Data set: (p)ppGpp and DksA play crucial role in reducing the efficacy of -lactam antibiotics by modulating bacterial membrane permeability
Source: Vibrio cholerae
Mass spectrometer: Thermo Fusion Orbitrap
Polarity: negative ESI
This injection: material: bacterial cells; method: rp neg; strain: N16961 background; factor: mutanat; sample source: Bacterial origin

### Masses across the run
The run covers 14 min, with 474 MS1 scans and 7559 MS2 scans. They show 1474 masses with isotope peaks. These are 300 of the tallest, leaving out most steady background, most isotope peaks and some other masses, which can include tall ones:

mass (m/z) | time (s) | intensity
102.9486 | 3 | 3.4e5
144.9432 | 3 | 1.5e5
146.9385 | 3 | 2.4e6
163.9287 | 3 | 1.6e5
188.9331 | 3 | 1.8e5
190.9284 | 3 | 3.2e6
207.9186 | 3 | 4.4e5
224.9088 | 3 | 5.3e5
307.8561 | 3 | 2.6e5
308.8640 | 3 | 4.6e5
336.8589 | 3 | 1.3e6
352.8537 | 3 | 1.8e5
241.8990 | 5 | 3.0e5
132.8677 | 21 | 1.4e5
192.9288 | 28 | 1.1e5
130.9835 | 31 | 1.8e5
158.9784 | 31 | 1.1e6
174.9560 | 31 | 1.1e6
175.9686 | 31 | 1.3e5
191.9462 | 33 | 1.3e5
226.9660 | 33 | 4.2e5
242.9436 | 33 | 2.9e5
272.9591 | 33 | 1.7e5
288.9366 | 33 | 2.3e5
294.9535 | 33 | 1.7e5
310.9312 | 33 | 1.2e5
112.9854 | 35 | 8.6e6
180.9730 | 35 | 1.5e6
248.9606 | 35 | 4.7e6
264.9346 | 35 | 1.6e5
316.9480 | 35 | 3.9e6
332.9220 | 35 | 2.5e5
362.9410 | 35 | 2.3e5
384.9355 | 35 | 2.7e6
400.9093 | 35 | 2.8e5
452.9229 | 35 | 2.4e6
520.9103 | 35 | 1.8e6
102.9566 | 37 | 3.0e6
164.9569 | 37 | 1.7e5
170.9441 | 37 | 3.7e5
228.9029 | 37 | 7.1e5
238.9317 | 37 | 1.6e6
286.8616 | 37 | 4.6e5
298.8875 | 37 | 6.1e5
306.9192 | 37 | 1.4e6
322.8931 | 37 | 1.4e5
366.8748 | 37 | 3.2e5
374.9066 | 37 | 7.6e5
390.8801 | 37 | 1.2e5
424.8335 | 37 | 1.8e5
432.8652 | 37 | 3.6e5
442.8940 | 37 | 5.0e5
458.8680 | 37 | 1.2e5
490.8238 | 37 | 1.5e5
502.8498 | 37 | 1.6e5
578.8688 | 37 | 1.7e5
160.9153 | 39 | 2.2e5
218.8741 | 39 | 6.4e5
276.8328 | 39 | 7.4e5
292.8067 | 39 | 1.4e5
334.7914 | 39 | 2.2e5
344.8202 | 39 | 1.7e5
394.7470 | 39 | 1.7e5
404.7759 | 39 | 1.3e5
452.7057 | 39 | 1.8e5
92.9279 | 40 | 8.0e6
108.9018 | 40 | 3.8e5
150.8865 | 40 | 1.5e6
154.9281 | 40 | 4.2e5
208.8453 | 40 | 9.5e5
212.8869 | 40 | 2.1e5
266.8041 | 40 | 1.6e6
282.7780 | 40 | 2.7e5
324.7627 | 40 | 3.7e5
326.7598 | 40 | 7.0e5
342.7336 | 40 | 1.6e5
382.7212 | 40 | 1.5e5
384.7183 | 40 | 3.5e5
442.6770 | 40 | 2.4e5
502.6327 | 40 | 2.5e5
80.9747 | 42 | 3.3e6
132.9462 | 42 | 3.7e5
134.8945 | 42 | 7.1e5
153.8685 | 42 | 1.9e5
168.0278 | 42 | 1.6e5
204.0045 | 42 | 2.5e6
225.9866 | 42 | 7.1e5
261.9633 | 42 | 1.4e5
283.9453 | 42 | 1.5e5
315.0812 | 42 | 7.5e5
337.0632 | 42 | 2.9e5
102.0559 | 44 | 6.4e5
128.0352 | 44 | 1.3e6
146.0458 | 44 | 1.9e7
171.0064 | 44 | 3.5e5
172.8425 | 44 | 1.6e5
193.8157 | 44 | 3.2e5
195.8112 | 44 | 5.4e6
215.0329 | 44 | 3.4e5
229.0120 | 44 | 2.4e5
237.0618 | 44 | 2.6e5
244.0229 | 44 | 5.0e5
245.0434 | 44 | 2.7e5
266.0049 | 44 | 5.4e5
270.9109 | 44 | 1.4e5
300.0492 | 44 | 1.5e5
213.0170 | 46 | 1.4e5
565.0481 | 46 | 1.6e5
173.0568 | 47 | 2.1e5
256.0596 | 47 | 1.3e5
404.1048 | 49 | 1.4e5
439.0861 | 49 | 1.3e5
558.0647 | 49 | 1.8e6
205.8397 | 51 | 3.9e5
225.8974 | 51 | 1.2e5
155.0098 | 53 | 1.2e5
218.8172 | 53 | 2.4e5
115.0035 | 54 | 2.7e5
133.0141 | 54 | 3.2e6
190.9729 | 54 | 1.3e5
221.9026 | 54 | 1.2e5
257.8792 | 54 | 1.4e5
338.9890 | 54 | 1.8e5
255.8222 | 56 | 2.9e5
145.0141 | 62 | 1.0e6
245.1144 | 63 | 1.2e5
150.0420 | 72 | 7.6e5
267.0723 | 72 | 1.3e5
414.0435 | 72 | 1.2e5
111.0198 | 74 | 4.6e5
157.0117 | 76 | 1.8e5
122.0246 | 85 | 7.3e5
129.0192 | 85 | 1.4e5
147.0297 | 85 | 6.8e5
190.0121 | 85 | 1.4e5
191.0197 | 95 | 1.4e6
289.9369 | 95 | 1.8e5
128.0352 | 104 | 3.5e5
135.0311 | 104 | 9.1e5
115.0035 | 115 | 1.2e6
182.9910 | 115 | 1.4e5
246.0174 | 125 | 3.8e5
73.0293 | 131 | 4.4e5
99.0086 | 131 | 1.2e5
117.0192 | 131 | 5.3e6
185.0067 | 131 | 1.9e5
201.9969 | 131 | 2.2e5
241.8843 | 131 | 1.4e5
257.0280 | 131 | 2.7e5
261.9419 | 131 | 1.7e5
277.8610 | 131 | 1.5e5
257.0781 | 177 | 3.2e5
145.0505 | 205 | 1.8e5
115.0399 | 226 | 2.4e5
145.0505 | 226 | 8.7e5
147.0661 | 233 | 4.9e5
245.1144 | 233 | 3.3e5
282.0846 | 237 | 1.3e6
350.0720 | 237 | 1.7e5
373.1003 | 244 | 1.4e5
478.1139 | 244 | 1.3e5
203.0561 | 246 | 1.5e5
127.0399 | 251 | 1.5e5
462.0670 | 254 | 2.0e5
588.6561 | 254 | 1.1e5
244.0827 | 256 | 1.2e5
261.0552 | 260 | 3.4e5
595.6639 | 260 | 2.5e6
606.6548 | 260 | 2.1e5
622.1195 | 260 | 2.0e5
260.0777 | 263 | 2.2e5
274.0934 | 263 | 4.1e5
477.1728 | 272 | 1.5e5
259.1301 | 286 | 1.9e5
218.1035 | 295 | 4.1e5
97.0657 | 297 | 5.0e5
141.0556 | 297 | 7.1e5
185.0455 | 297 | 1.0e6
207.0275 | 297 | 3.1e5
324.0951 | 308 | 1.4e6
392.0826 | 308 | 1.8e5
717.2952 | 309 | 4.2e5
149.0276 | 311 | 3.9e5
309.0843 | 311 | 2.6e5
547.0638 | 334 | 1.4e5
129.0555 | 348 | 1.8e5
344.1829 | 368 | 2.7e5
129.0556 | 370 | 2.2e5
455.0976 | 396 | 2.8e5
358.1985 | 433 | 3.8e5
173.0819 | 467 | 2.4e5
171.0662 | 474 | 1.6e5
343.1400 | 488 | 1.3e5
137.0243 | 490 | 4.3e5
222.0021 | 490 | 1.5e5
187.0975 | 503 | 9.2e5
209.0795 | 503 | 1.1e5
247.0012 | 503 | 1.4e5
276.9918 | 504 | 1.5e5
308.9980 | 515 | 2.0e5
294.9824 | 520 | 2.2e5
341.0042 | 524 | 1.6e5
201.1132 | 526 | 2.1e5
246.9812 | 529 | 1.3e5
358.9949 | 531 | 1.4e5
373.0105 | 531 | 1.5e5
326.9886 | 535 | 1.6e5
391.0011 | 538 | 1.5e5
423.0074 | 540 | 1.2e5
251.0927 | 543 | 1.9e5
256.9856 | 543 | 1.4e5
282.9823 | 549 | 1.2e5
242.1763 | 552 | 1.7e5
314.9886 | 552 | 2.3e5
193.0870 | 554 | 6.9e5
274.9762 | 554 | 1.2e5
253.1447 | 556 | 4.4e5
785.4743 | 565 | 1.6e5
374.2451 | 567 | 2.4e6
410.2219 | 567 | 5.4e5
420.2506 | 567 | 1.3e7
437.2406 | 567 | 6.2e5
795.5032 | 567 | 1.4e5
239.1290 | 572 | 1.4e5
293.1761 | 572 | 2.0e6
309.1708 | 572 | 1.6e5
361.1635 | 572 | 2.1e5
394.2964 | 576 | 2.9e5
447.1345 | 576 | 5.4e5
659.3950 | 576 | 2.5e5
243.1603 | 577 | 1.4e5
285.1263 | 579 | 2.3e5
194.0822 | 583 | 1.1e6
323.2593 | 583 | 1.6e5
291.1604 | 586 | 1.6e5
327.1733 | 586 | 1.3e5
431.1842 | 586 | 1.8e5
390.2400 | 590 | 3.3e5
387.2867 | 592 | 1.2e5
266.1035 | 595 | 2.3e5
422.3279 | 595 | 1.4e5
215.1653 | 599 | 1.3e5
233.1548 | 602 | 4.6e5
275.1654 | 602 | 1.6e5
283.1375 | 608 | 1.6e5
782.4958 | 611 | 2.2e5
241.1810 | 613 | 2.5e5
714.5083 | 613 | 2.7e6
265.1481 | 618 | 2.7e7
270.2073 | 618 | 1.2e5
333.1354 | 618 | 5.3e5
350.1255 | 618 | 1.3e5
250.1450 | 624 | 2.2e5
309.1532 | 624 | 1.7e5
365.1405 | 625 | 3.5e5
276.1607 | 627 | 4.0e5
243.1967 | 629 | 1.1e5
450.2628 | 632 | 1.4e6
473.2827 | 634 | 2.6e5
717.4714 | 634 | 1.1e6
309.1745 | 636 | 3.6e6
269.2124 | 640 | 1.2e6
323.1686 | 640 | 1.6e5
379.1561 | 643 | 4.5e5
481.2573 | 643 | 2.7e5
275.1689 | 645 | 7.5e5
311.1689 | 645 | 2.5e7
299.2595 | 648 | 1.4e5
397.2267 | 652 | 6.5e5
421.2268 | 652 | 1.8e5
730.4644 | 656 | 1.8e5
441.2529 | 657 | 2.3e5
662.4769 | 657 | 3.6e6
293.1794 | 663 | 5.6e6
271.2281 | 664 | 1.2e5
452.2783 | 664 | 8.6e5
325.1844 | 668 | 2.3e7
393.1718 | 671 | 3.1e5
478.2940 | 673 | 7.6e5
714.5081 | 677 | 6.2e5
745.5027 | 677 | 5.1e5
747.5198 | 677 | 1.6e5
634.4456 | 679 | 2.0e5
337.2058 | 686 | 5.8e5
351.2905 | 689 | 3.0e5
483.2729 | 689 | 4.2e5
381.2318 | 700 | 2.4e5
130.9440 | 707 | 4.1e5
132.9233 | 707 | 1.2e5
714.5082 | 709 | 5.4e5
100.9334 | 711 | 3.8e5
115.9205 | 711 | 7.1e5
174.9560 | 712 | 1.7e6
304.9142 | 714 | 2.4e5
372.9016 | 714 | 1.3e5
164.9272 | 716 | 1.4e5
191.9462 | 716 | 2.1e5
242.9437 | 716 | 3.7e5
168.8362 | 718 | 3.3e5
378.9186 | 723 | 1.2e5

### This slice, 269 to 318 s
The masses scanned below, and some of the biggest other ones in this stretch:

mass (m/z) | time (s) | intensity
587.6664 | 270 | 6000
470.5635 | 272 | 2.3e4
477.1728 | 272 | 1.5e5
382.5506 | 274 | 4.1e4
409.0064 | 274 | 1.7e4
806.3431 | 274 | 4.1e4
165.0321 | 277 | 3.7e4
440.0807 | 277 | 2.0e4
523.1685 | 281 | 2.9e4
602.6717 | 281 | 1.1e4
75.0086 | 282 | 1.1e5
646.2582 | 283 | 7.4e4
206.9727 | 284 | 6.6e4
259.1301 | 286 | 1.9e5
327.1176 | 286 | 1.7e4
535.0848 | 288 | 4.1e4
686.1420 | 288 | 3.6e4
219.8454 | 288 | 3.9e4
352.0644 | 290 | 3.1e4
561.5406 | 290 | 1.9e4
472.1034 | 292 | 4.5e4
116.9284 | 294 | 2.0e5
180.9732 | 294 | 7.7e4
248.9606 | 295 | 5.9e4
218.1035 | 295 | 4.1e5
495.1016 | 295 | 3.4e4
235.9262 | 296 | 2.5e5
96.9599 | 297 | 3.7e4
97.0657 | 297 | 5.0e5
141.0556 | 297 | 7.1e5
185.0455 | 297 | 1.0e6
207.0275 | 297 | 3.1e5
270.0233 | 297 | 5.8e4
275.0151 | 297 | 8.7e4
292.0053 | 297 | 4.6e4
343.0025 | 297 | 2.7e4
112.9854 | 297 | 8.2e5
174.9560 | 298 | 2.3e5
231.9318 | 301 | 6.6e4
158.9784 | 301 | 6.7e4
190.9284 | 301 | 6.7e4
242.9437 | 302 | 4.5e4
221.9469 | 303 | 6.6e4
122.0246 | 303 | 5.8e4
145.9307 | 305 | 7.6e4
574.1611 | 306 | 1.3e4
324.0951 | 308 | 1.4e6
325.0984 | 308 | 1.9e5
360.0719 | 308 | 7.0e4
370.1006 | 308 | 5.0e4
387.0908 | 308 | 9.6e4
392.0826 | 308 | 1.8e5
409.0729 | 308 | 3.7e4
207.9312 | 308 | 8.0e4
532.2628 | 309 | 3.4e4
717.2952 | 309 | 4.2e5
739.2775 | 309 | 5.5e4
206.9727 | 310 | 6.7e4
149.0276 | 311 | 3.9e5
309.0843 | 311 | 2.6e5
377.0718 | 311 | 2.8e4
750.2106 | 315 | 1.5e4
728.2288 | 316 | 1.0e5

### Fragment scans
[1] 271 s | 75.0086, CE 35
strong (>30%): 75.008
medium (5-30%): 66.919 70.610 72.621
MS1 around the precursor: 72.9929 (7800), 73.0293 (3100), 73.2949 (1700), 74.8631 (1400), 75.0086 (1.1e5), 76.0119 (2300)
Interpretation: Composition C2H3O3-; not identified further. This scan alone may not settle the call.

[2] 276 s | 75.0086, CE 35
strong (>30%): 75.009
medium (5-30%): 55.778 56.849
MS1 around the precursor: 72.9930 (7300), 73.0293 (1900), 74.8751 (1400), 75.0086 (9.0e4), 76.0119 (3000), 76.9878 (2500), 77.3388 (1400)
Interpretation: Composition C2H3O3-; not identified further. This scan alone may not settle the call.

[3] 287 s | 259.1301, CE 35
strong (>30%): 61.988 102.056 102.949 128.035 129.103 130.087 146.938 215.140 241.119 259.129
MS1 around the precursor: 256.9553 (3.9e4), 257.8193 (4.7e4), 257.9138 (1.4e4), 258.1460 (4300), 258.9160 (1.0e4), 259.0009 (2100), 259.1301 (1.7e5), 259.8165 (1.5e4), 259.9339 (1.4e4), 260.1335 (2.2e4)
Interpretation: Composition C11H19N2O5-; not identified further. Confidence 1.00. Class: Carboxylic acids and derivatives.
Annotated peaks:
  m/z 102.056 C4H8NO2- (C7H11NO3 lost)
  m/z 128.035 C5H6NO3- (C6H13NO2 lost)
  m/z 129.103 C6H13N2O- (C5H6O4 lost)
  m/z 130.087 C6H12NO2- (C5H7NO3 lost)
  m/z 215.140 C10H19N2O3- (CO2 lost)
  m/z 241.119 C11H17N2O4- (H2O lost)
  m/z 259.129 precursor

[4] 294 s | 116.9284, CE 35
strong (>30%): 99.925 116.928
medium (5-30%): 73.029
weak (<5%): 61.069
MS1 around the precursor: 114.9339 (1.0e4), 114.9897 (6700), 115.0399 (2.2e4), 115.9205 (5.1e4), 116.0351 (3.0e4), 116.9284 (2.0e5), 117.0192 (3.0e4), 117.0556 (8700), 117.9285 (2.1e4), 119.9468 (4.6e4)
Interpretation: Reads as inorganic or metal-containing ion. This scan alone may not settle the call. Confidence 0.78.

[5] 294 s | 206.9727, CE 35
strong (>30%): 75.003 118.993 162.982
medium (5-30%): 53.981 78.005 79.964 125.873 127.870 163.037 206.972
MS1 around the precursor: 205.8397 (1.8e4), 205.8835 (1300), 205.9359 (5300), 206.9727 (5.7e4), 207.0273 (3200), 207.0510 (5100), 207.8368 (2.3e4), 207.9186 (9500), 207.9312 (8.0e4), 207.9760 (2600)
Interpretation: Reads as inorganic or metal-containing ion. This scan alone may not settle the call. Confidence 0.78.

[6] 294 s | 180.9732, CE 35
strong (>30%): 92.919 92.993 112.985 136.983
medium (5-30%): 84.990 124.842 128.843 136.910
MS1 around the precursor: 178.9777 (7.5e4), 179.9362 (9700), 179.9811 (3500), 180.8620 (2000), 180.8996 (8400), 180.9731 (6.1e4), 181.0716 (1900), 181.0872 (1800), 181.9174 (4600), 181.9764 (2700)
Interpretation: Reads as inorganic or metal-containing ion. Confidence 0.80.

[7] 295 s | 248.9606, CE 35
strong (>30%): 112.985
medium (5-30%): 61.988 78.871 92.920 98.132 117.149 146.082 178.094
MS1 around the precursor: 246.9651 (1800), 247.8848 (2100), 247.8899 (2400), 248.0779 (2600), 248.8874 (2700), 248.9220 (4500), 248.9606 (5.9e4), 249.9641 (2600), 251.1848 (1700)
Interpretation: Reads as inorganic or metal-containing ion. This scan alone may not settle the call. Confidence 0.78.

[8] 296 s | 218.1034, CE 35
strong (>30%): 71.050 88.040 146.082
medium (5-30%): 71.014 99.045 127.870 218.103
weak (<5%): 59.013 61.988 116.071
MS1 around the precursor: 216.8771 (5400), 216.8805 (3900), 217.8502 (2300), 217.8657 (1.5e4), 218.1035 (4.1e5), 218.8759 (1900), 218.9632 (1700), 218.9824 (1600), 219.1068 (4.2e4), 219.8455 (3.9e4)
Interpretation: Putatively pantothenic acid (C9H17NO5, [M-H]-): CC(C)(CO)C(O)C(=O)NCCC(=O)O. Belongs to Organic oxygen compounds > Organooxygen compounds.
Annotated peaks:
  m/z 59.013 C2H3O2- acetate or sugar cross-ring ion
  m/z 71.014 C3H3O2- (C6H13NO3 lost)
  m/z 71.050 C4H7O- (*C(C)(C)CO)
  m/z 88.040 C3H6NO2- (C6H10O3 lost)
  m/z 99.045 C5H7O2- (C4H9NO3 lost)
  m/z 116.071 C5H10NO2- (C4H6O3 lost)
  m/z 146.082 C6H12NO3- (*NC(=O)C(O)C(C)(C)CO)
  m/z 218.103 precursor

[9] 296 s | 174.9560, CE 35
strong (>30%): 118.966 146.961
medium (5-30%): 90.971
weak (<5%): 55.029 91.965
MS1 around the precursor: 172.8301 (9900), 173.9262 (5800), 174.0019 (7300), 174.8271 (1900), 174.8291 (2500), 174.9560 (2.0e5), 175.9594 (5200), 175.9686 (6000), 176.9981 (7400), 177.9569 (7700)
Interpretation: Likely calcium adduct ion: CaC3H3O6-. Confidence 0.89.

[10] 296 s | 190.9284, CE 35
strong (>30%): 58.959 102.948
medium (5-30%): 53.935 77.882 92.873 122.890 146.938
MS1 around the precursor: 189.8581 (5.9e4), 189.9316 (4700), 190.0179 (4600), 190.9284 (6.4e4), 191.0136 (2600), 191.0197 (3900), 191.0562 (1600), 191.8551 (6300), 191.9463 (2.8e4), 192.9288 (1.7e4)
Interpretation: Reads as inorganic or metal-containing ion. Confidence 0.80.

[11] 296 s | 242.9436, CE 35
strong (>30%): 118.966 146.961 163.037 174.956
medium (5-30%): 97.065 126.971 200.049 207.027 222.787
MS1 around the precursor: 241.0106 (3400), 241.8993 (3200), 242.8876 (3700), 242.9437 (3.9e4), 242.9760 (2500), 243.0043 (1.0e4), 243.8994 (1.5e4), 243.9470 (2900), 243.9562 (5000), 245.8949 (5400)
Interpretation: Reads as inorganic or metal-containing ion. Confidence 0.80.

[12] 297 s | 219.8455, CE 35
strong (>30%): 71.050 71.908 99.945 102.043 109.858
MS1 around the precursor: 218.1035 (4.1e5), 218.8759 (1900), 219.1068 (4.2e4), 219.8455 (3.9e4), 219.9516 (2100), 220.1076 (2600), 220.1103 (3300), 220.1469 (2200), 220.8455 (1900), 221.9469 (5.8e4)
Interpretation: Reads as inorganic or metal-containing ion. Confidence 0.65. The spectrum may be mixed.

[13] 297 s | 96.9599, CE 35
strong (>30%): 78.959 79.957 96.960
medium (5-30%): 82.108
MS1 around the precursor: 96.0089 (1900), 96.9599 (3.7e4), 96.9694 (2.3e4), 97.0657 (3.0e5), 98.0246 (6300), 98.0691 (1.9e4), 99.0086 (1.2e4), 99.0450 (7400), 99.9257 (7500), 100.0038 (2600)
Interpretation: Reads as inorganic or metal-containing ion. This scan alone may not settle the call. Confidence 0.78. The spectrum may be mixed.

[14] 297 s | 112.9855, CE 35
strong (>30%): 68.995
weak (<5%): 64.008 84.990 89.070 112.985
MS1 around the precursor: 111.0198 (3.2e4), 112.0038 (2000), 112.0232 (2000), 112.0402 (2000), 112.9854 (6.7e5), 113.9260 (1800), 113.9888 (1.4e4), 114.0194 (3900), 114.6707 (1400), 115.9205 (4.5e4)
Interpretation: [M-H]- of C2HF3O2, probably Trifluoroacetic acid, O=C(O)C(F)(F)F. Confidence 0.77.
Annotated peaks:
  m/z 68.995 CF3- (CO2 lost)
  m/z 112.985 precursor
Possible structures for C2HF3O2 [M-H]- (probability):
  Trifluoroacetic acid, O=C(O)C(F)(F)F (77%)
  something else (23%)

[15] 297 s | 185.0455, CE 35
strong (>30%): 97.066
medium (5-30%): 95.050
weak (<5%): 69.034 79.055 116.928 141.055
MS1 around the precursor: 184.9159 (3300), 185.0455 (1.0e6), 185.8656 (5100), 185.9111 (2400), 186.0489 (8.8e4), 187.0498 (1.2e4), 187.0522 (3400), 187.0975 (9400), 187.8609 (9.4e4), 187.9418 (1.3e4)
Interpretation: Ion C8H9O5-, likely [M-H]- of C8H10O5; structure open. Confidence 0.97.
Annotated peaks:
  m/z 95.050 C6H7O- (C2H2O4 lost)
  m/z 97.066 C6H9O- (C2O4 lost)
Possible structures for C8H10O5 [M-H]- (probability):
  3-(2-hydroxy-4-methyl-5-oxo-2H-furan-3-yl)propanoic acid, CC1=C(CCC(=O)O)C(O)OC1=O (10%)
  something else (90%)

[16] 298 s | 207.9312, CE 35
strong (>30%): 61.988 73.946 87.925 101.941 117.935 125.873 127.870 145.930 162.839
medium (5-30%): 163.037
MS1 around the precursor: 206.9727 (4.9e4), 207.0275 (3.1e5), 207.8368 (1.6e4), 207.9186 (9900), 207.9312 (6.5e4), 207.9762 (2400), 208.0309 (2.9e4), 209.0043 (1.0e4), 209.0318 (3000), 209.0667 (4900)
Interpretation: Reads as inorganic or metal-containing ion. Confidence 0.80.

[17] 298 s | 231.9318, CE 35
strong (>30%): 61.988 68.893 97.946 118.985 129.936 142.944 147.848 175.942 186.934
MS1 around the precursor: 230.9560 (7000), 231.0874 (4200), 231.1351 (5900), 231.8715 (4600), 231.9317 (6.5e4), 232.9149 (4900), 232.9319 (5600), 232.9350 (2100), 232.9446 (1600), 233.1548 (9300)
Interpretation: Reads as inorganic or metal-containing ion. Confidence 0.80.

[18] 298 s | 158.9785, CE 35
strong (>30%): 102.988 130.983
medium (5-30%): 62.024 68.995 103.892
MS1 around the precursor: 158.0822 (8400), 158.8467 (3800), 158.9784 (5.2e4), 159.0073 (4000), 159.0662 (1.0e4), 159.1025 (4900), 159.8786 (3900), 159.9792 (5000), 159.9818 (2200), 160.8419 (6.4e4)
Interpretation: Likely magnesium adduct ion: MgC3H3O6-. This scan alone may not settle the call. Confidence 0.84.

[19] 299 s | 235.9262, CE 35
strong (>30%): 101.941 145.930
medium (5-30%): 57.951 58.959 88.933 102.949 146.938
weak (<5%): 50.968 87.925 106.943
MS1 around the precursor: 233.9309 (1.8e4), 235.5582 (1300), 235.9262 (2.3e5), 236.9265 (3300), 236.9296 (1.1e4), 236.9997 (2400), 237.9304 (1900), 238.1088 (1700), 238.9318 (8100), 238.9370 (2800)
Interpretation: Reads as inorganic or metal-containing ion. Confidence 0.80.

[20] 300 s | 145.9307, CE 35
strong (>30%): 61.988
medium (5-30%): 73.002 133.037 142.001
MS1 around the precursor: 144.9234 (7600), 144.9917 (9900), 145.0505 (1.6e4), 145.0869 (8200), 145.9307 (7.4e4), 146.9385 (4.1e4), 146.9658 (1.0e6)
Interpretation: Reads as inorganic or metal-containing ion. This scan alone may not settle the call. Confidence 0.78.

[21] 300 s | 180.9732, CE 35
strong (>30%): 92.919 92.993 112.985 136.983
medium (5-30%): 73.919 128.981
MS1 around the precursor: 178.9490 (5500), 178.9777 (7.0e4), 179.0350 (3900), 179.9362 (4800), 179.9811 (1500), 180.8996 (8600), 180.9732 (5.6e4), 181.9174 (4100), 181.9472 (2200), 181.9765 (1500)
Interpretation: Reads as inorganic or metal-containing ion. Confidence 0.80.

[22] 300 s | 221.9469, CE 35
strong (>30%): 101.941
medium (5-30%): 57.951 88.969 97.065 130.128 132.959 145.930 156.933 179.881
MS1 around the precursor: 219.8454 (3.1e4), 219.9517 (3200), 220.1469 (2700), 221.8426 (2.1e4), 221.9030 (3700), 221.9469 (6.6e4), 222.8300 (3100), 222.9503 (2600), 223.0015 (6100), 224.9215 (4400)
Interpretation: Reads as inorganic or metal-containing ion. Confidence 0.80.

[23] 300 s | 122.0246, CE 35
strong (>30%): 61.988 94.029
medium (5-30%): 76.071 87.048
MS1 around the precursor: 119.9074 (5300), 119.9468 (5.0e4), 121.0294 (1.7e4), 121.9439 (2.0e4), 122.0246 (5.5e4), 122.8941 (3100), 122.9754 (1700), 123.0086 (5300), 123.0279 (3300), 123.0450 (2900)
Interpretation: Composition C6H4NO2-; not identified further. This scan alone may not settle the call. Some main peaks are unassigned, so the spectrum may be mixed.

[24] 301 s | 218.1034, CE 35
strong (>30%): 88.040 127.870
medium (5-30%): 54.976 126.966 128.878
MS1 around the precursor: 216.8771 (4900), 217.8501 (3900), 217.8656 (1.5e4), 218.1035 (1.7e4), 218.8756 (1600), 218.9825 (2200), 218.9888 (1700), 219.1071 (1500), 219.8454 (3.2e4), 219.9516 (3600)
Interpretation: Composition C9H16NO5-; not identified further. Some main peaks are unassigned, so the spectrum may be mixed. The spectrum may be mixed.

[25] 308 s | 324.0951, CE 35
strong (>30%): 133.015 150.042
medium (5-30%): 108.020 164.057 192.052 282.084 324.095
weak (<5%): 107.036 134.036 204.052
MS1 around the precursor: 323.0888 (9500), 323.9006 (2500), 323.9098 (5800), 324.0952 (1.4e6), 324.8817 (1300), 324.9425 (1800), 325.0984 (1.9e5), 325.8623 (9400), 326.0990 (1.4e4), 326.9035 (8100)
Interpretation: Composition C12H14N5O6-; not identified further. Confidence 1.00. Class: Purine nucleosides.
Annotated peaks:
  m/z 107.036 C4H3N4-
  m/z 108.020 C4H2N3O-
  m/z 134.036 C6H4N3O- (C6H10N2O5 lost)
  m/z 150.042 C5H4N5O- (C7H10O5 lost)
  m/z 164.057 C6H6N5O- (C6H8O5 lost)
  m/z 192.052 C7H6N5O2- (C5H8O4 lost)
  m/z 204.052 C8H6N5O2- (C4H8O4 lost)
  m/z 282.084 C10H12N5O5- (C2H2O lost)
  m/z 324.095 precursor

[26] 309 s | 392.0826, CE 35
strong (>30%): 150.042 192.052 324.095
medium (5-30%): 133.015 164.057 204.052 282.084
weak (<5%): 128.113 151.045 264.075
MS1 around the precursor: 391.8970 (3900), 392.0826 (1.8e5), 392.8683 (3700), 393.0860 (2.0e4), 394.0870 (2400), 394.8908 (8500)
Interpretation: Appears at about the same time as scan 25, and together they fit one molecule, C12H15N5O6, as [M-H]- there and [M-H+HCOONa]- here. That would make the ion C13H15N5NaO8-.
Annotated peaks:
  m/z 150.042 C5H4N5O-
  m/z 164.057 C6H6N5O-
  m/z 192.052 C7H6N5O2-
  m/z 204.052 C8H6N5O2- (C5H9NaO6 lost)
  m/z 282.084 C10H12N5O5- (C3H3NaO3 lost)
  m/z 324.095 C12H14N5O6- (CHNaO2 lost)

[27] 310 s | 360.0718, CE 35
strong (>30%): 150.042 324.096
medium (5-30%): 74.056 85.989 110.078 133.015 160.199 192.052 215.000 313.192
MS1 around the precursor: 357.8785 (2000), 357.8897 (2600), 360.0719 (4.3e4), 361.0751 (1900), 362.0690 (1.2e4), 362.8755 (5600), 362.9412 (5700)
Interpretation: Appears at about the same time as scan 26, and together they fit one molecule, C12H15N5O6, as [M-H+HCOONa]- there and [M+Cl]- here. That would make the ion C12H15ClN5O6-.
Annotated peaks:
  m/z 85.989 C2NO3-
  m/z 150.042 C5H4N5O-
  m/z 192.052 C7H6N5O2- (C5H9ClO4 lost)
Possible structures for C12H15N5O6 [M+Cl]- (probability):
  CC(=O)Nc1nc2c(ncn2C2OC(CO)C(O)C2O)c(=O)[nH]1 (45%)
  something else (55%)

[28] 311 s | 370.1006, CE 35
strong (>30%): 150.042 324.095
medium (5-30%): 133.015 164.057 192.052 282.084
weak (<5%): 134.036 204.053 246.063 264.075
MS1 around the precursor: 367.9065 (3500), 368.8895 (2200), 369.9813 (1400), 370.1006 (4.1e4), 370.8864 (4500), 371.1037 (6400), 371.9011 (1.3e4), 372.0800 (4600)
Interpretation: Elutes with scan 26, and the two masses fit one molecule, C12H15N5O6, as [M-H+HCOONa]- there and [M+HCOO]- here. So this ion is probably C13H16N5O8-.
Annotated peaks:
  m/z 150.042 C5H4N5O-
  m/z 164.057 C6H6N5O-
  m/z 192.052 C7H6N5O2- (C6H10O6 lost)
  m/z 204.053 C8H6N5O2- (C5H10O6 lost)
  m/z 282.084 C10H12N5O5- (C3H4O3 lost)
  m/z 324.095 C12H14N5O6- (CH2O2 lost)

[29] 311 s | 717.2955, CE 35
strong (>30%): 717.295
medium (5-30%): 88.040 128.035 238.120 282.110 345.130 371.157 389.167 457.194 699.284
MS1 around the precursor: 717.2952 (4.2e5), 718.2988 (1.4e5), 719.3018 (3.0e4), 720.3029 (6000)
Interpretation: Composition C29H45N6O15-; not identified further. Confidence 0.94. Class: Carboxylic acids and derivatives.
Annotated peaks:
  m/z 88.040 C3H6NO2-
  m/z 128.035 C5H6NO3-
  m/z 238.120 C11H16N3O3-
  m/z 282.110 C12H16N3O5-
  m/z 345.130 C14H21N2O8-
  m/z 371.157 C15H23N4O7-
  m/z 457.194 C19H29N4O9-
  m/z 699.284 C29H43N6O14- (H2O lost)
  m/z 717.295 precursor

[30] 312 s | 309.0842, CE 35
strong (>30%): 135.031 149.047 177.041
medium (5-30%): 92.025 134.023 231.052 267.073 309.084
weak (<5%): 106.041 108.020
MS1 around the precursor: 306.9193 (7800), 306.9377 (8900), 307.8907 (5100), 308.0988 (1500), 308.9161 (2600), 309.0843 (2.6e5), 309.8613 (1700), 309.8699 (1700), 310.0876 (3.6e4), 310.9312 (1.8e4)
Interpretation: Ion C12H13N4O6-, likely [M-H]- of C12H14N4O6; structure open. Confidence 1.00.
Annotated peaks:
  m/z 92.025 C4H2N3-
  m/z 106.041 C5H4N3-
  m/z 135.031 C5H3N4O- (C7H10O5 lost)
  m/z 149.047 C6H5N4O- (C6H8O5 lost)
  m/z 177.041 C7H5N4O2- (C5H8O4 lost)
  m/z 231.052 C10H7N4O3- (C2H6O3 lost)
  m/z 267.073 C10H11N4O5- (C2H2O lost)
  m/z 309.084 precursor
Possible structures for C12H14N4O6 [M-H]- (probability):
  CC(=O)OCC1OC(n2cnc3c(=O)[nH]cnc32)C(O)C1O (22%)
  something else (78%)

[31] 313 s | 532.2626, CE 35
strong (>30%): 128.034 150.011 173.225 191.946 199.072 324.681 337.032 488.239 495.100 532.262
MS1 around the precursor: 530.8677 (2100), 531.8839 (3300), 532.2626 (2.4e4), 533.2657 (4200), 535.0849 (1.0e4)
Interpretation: Composition C22H38N5O10-; not identified further. This scan alone may not settle the call.

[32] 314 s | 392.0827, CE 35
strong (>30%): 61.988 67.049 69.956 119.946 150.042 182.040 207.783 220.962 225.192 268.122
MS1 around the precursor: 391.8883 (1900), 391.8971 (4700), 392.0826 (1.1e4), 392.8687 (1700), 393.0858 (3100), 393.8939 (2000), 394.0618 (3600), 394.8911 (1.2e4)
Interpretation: Comes out with scan 25, and together they fit one molecule, C12H15N5O6, as [M-H]- there and [M-H+HCOONa]- here. That would make the ion C13H15N5NaO8-.

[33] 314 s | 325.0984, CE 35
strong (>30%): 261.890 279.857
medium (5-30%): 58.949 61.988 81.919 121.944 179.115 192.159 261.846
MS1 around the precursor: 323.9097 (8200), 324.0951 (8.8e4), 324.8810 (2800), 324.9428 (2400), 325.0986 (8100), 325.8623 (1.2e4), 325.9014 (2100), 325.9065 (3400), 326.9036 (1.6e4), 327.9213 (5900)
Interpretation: Composition C12H14N5O6-; not identified further. What was isolated is the M+1 isotope of that ion.

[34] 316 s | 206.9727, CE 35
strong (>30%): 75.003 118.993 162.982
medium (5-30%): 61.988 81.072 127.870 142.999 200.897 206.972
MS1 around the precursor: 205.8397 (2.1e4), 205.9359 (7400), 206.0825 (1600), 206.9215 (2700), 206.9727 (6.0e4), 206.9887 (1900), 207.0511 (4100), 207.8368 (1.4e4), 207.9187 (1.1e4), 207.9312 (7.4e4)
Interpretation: Reads as inorganic or metal-containing ion. This scan alone may not settle the call. Confidence 0.78.

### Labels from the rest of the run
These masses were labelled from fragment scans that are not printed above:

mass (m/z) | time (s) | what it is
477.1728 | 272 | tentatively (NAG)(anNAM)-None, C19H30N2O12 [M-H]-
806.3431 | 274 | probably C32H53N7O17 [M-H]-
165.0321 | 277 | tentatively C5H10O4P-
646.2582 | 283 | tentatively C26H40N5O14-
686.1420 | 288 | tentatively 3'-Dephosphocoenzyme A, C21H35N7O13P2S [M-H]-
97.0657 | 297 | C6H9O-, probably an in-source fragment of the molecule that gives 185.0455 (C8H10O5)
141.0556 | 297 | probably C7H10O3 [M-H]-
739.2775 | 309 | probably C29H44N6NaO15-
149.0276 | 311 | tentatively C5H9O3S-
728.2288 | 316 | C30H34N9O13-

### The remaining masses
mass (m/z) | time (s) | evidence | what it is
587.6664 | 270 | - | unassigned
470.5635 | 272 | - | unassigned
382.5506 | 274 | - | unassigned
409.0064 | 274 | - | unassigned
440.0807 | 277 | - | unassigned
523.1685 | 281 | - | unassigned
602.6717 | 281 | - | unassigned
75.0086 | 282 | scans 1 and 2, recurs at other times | probably C2H3O3- (perhaps background, or a peak's tail)
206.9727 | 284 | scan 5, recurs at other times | probably an inorganic or metal-containing ion (perhaps background, or a peak's tail)
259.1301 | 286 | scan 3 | C11H19N2O5-
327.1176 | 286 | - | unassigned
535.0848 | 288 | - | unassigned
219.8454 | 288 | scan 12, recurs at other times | probably an inorganic or metal-containing ion (perhaps background, or a peak's tail)
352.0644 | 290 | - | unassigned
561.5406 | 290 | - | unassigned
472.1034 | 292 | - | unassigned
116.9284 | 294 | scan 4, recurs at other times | probably an inorganic or metal-containing ion (perhaps background, or a peak's tail)
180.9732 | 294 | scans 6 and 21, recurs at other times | probably an inorganic or metal-containing ion (perhaps background, or a peak's tail)
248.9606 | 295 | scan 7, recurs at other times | probably an inorganic or metal-containing ion (perhaps background, or a peak's tail)
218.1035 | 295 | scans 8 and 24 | putatively pantothenic acid, C9H17NO5 [M-H]-
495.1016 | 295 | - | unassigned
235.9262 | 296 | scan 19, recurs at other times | probably an inorganic or metal-containing ion (perhaps background, or a peak's tail)
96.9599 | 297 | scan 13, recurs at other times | probably an inorganic or metal-containing ion (perhaps background, or a peak's tail)
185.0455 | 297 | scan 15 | probably C8H10O5 [M-H]-
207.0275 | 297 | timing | probably [M+Na-2H]- of the molecule that gives 185.0455 (C8H10O5)
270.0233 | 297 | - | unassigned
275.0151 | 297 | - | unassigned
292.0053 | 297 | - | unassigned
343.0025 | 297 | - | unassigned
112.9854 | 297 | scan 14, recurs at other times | likely Trifluoroacetic acid, C2HF3O2 [M-H]-, usually a lab contaminant (perhaps background, or a peak's tail)
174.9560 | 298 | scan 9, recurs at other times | probably a calcium adduct ion (perhaps background, or a peak's tail)
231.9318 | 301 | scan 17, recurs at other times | probably an inorganic or metal-containing ion (perhaps background, or a peak's tail)
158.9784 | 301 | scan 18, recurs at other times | probably a magnesium adduct ion (perhaps background, or a peak's tail)
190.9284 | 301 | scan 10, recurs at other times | probably an inorganic or metal-containing ion (perhaps background, or a peak's tail)
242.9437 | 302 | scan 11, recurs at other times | probably an inorganic or metal-containing ion (perhaps background, or a peak's tail)
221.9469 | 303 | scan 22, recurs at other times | probably an inorganic or metal-containing ion (perhaps background, or a peak's tail)
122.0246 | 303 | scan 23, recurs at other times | probably C6H4NO2- (the spectrum may be mixed) (perhaps background, or a peak's tail)
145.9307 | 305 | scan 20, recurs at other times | probably an inorganic or metal-containing ion (perhaps background, or a peak's tail)
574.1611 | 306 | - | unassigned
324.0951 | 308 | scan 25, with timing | probably [M-H]- of the molecule that gives 392.0826 (C12H15N5O6)
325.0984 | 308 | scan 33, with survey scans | probably an isotope peak of 324.0951
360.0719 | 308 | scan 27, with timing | probably [M+Cl]- of the molecule that gives 392.0826 (C12H15N5O6)
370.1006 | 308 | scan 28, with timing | probably [M+HCOO]- of the molecule that gives 392.0826 (C12H15N5O6)
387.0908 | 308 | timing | probably [M+NO3]- of the molecule that gives 392.0826 (C12H15N5O6)
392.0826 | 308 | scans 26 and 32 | probably C12H15N5O6 [M-H+HCOONa]-
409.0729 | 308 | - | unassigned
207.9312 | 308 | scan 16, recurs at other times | probably an inorganic or metal-containing ion (perhaps background, or a peak's tail)
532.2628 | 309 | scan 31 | probably C22H38N5O10-
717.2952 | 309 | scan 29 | C29H45N6O15-
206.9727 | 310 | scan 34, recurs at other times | probably an inorganic or metal-containing ion (perhaps background, or a peak's tail)
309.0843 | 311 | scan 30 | probably C12H14N4O6 [M-H]-
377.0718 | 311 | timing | probably [M-H+HCOONa]- of the molecule that gives 309.0843 (C12H14N4O6)
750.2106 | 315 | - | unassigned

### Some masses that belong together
- At 297 s, 3 masses probably come from one molecule, C8H10O5: 185.0455 [M-H]-, 207.0275 [M+Na-2H]- and 97.0657 fragment.
- At 308 s, 5 masses probably come from one molecule, C12H15N5O6: 392.0826 [M-H+HCOONa]-, 324.0951 [M-H]-, 370.1006 [M+HCOO]-, 360.0719 [M+Cl]- and 387.0908 [M+NO3]-.
- At 311 s, 2 masses probably come from one molecule, C12H14N4O6: 309.0843 [M-H]- and 377.0718 [M-H+HCOONa]-.